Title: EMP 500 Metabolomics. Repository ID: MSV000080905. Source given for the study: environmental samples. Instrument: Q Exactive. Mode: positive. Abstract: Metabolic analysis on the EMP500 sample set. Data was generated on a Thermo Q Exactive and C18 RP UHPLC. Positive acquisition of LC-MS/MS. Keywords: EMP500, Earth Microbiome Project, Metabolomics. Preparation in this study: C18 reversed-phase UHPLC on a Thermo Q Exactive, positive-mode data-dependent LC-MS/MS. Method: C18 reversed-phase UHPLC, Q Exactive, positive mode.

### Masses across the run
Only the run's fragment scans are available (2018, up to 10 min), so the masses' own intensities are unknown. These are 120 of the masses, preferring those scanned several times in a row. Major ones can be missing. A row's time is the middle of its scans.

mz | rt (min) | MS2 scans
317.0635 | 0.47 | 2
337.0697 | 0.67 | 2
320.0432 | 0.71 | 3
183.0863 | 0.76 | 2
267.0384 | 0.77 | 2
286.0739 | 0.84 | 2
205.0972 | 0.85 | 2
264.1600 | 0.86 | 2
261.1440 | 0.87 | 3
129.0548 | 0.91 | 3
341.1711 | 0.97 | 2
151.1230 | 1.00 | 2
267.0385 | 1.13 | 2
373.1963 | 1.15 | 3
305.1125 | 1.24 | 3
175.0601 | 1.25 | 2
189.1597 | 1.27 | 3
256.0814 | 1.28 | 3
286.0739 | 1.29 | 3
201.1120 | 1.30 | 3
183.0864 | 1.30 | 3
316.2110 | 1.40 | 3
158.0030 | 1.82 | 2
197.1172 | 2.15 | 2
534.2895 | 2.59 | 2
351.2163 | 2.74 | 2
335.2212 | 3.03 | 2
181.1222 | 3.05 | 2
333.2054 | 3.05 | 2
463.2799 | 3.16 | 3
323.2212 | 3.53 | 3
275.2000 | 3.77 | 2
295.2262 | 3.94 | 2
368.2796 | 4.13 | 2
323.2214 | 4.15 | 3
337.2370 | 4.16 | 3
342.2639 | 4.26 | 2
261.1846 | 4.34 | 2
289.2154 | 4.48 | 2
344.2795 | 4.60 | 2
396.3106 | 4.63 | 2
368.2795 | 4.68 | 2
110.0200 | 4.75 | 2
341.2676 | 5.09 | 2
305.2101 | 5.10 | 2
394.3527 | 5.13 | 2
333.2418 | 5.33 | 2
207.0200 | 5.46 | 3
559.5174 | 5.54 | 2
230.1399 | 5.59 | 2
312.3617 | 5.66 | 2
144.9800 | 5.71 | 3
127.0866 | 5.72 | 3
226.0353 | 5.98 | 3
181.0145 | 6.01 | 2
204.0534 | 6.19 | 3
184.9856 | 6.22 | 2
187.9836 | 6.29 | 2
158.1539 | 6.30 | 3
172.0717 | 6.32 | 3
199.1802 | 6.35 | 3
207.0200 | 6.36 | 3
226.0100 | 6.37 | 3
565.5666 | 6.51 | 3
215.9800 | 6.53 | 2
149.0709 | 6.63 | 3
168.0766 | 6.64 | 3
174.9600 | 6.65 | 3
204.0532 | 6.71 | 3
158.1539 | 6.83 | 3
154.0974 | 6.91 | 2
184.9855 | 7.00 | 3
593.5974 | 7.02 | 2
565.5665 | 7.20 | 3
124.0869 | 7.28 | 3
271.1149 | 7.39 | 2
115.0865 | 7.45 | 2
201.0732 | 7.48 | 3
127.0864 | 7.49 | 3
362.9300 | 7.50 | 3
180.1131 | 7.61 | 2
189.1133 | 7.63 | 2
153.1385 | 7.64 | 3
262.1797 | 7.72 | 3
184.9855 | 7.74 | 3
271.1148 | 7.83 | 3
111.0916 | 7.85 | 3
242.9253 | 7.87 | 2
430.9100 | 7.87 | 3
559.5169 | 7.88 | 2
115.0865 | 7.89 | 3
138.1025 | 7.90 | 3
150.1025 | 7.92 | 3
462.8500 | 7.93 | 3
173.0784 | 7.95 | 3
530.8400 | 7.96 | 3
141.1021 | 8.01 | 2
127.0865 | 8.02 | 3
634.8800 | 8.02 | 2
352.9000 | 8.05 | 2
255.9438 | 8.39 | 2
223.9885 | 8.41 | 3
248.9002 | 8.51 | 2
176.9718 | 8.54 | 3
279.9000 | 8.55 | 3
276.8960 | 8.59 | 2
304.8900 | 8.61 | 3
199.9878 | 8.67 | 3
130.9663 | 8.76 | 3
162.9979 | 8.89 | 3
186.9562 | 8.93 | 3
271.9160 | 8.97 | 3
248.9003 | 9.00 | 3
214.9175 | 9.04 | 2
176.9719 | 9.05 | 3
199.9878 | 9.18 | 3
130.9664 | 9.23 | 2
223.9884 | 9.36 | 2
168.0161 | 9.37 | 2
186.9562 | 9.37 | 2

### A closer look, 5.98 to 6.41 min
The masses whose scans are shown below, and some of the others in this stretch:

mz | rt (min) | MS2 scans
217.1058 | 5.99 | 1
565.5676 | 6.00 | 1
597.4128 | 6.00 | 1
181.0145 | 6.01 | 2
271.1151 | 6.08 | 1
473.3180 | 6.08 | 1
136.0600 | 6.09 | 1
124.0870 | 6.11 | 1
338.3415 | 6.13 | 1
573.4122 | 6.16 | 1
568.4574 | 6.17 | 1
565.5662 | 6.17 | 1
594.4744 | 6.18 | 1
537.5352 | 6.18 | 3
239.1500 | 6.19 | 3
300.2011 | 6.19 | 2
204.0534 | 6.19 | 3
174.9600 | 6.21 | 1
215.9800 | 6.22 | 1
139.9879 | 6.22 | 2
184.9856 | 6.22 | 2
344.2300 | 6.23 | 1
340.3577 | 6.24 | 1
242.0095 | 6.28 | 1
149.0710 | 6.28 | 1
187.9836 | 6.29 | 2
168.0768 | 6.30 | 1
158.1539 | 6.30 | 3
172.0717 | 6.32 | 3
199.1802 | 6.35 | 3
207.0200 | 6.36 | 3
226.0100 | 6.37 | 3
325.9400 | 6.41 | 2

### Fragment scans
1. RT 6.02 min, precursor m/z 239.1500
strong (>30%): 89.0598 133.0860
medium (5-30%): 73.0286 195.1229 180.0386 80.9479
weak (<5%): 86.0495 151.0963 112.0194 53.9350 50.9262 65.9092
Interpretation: [M+H]+ of C10H22O6, probably pentaethylene glycol, OCCOCCOCCOCCOCCO. Estimated probability 0.86. Class: Organooxygen compounds.
Possible structures for C10H22O6 [M+H]+ (probability): 0.86 pentaethylene glycol, OCCOCCOCCOCCOCCO | 0.14 none of these

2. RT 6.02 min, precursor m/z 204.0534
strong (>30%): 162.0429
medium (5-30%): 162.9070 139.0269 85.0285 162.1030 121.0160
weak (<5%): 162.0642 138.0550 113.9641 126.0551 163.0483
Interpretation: C8H11KN3O+; most likely C8H11N3O as [M+K]+. No structure assigned. Estimated probability 0.87. Class: Organonitrogen compounds. This ion alone may not settle the call.

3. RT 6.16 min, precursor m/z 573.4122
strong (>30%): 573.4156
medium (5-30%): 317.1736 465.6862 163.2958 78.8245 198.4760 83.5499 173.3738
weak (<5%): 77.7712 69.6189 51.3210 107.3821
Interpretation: Tentative composition C33H58NaO6+. This scan alone may not settle the call.

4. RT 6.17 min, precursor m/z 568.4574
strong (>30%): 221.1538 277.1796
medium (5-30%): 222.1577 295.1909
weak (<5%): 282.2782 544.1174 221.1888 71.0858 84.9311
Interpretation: Tentative composition C33H62NO6+. This ion alone may not settle the call. Estimated probability 0.66.

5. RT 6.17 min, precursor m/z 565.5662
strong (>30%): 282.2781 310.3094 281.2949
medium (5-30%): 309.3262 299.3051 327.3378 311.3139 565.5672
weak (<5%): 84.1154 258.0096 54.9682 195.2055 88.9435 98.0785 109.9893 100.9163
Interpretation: Likely N-[2-(hexadecanoylamino)ethyl]octadecanamide, CCCCCCCCCCCCCCCCCC(=O)NCCNC(=O)CCCCCCCCCCCCCCC or a close isomer (C36H72N2O2, [M+H]+). Estimated probability 0.73. Class: Fatty Acyls.

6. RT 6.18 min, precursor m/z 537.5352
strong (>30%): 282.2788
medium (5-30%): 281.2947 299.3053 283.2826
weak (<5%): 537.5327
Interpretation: [M+H]+ of C34H68N2O2; a weak lead is N-[2-(hexadecanoylamino)ethyl]hexadecanamide, CCCCCCCCCCCCCCCC(=O)NCCNC(=O)CCCCCCCCCCCCCCC or something close to it. Estimated probability 0.68. Class: Fatty Acyls.

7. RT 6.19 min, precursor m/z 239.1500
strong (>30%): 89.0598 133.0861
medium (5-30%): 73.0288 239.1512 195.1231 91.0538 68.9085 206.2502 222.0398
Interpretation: [M+H]+ of C10H22O6, probably pentaethylene glycol, OCCOCCOCCOCCOCCO. Estimated probability 0.86. Class: Organooxygen compounds.
Possible structures for C10H22O6 [M+H]+ (probability): 0.86 pentaethylene glycol, OCCOCCOCCOCCOCCO | 0.14 none of these

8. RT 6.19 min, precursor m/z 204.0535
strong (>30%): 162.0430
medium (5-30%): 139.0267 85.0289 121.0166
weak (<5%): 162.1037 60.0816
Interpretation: C8H11KN3O+; most likely C8H11N3O as [M+K]+. No structure assigned. Estimated probability 0.85. Class: Organonitrogen compounds. This ion alone may not settle the call.

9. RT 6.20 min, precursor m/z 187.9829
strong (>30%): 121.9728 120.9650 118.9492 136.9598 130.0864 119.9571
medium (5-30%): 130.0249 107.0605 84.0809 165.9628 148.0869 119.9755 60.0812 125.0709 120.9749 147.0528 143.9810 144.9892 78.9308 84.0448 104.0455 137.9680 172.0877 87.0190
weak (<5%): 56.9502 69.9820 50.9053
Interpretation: Reads as inorganic or metal-containing ion. Estimated probability 0.80.

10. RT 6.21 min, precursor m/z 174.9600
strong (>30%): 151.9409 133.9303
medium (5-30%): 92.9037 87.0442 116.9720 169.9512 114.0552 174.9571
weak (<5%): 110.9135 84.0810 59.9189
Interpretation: Reads as inorganic or metal-containing ion. Estimated probability 0.80.

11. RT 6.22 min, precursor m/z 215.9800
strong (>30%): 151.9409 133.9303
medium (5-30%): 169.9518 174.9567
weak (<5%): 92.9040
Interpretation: Reads as inorganic or metal-containing ion. Estimated probability 0.80.

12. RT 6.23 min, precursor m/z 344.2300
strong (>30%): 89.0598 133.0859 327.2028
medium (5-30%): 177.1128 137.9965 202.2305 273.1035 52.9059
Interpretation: heptaethylene glycol, OCCOCCOCCOCCOCCOCCOCCO; C14H30O8, [M+NH4]+. No standard was run. Estimated probability 0.94. Class: Organooxygen compounds.
Possible structures for C14H30O8 [M+NH4]+ (probability): 0.94 heptaethylene glycol, OCCOCCOCCOCCOCCOCCOCCO | 0.06 none of these

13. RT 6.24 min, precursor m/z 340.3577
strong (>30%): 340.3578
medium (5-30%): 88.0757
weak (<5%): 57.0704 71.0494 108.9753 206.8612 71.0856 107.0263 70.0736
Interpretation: C22H46NO+; most likely C22H45NO as [M+H]+. No structure assigned. Estimated probability 0.97.
Possible structures for C22H45NO [M+H]+ (probability): 0.47 N-octadecylbutanamide, CCCCCCCCCCCCCCCCCCNC(=O)CCC | 0.04 2-methyl-N-octadecylpropanamide, CCCCCCCCCCCCCCCCCCNC(=O)C(C)C | 0.49 none of these

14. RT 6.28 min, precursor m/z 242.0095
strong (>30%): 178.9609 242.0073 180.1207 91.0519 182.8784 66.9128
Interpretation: Reads as inorganic or metal-containing ion. Estimated probability 0.65.

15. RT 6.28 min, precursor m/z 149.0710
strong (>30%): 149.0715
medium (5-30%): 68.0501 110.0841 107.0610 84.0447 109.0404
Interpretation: C8H9N2O+; most likely C8H8N2O as [M+H]+. No structure assigned. Estimated probability 0.89.
Possible structures for C8H8N2O [M+H]+ (probability): 0.15 3-(1H-pyrrol-2-yl)-2H-oxazine, C1=CONC(c2ccc[nH]2)=C1 | 0.05 1-pyridin-3-ylazetidin-2-one, O=C1CCN1c1cccnc1 | 0.04 1-pyrrol-1-yl-2H-pyrrol-3-one, O=C1C=CN(n2cccc2)C1 | 0.76 none of these

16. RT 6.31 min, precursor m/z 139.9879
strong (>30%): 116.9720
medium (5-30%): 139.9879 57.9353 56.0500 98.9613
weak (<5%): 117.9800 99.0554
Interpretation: Reads as inorganic or metal-containing ion. This scan alone may not settle the call. Estimated probability 0.78.

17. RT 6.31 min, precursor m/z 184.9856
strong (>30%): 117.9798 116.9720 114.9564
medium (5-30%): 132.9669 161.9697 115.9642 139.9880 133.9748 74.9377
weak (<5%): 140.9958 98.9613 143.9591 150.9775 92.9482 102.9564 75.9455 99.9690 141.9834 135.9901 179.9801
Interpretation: Reads as inorganic or metal-containing ion. Estimated probability 0.80.

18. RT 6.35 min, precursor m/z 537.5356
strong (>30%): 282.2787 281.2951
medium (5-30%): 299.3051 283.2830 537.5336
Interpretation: [M+H]+ of C34H68N2O2; a weak lead is N-[2-(hexadecanoylamino)ethyl]hexadecanamide, CCCCCCCCCCCCCCCC(=O)NCCNC(=O)CCCCCCCCCCCCCCC or something close to it. Estimated probability 0.68. Class: Fatty Acyls.

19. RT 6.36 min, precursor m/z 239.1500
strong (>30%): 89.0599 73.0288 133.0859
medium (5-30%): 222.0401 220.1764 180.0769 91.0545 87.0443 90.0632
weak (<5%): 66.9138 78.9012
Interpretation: [M+H]+ of C10H22O6, probably pentaethylene glycol, OCCOCCOCCOCCOCCO. Estimated probability 0.84. Class: Organooxygen compounds.
Possible structures for C10H22O6 [M+H]+ (probability): 0.84 pentaethylene glycol, OCCOCCOCCOCCOCCO | 0.16 none of these

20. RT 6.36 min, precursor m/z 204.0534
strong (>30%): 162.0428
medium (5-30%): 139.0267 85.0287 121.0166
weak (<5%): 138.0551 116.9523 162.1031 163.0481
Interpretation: C8H11KN3O+; most likely C8H11N3O as [M+K]+. No structure assigned. Estimated probability 0.89. Class: Organonitrogen compounds. This ion alone may not settle the call.

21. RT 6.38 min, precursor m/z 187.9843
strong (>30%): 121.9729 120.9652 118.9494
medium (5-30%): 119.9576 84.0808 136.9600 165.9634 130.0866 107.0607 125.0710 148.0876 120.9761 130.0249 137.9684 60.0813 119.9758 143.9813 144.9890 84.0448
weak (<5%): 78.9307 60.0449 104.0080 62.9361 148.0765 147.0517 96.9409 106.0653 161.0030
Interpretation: Reads as inorganic or metal-containing ion. Estimated probability 0.80.

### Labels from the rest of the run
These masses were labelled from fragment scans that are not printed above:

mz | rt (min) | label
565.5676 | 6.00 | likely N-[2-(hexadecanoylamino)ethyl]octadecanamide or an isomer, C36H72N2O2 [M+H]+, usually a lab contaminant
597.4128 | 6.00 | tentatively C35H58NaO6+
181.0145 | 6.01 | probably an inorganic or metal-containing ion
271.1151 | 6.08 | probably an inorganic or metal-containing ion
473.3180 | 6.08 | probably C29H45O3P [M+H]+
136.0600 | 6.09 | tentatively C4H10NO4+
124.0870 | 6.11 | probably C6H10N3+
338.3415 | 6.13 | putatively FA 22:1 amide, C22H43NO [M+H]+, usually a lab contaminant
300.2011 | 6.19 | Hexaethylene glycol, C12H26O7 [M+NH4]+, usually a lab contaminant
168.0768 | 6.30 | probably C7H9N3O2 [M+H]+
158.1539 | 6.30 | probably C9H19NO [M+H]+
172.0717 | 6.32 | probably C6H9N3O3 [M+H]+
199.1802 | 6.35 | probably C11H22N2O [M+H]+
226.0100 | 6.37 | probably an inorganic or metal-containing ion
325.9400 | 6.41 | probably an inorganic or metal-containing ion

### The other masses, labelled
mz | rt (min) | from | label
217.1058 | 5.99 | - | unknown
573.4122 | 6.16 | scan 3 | tentatively C33H58NaO6+
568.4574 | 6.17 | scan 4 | tentatively C33H62NO6+
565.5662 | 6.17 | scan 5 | likely N-[2-(hexadecanoylamino)ethyl]octadecanamide or an isomer, C36H72N2O2 [M+H]+, usually a lab contaminant
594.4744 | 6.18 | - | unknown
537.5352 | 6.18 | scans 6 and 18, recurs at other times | tentatively N-[2-(hexadecanoylamino)ethyl]hexadecanamide or an isomer, C34H68N2O2 [M+H]+, usually a lab contaminant (perhaps background, or a peak's tail)
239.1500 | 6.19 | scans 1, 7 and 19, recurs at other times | likely pentaethylene glycol, C10H22O6 [M+H]+, usually a lab contaminant (perhaps background, or a peak's tail)
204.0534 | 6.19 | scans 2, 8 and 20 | probably C8H11N3O [M+K]+
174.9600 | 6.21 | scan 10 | probably an inorganic or metal-containing ion
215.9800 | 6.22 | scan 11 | probably an inorganic or metal-containing ion
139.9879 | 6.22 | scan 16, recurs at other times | probably an inorganic or metal-containing ion (perhaps background, or a peak's tail)
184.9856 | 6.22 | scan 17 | probably an inorganic or metal-containing ion
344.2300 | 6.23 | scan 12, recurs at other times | heptaethylene glycol, C14H30O8 [M+NH4]+, usually a lab contaminant (perhaps background, or a peak's tail)
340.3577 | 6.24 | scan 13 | probably C22H45NO [M+H]+
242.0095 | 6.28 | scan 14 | probably an inorganic or metal-containing ion
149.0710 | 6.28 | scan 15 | probably C8H8N2O [M+H]+
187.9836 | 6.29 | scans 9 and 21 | probably an inorganic or metal-containing ion
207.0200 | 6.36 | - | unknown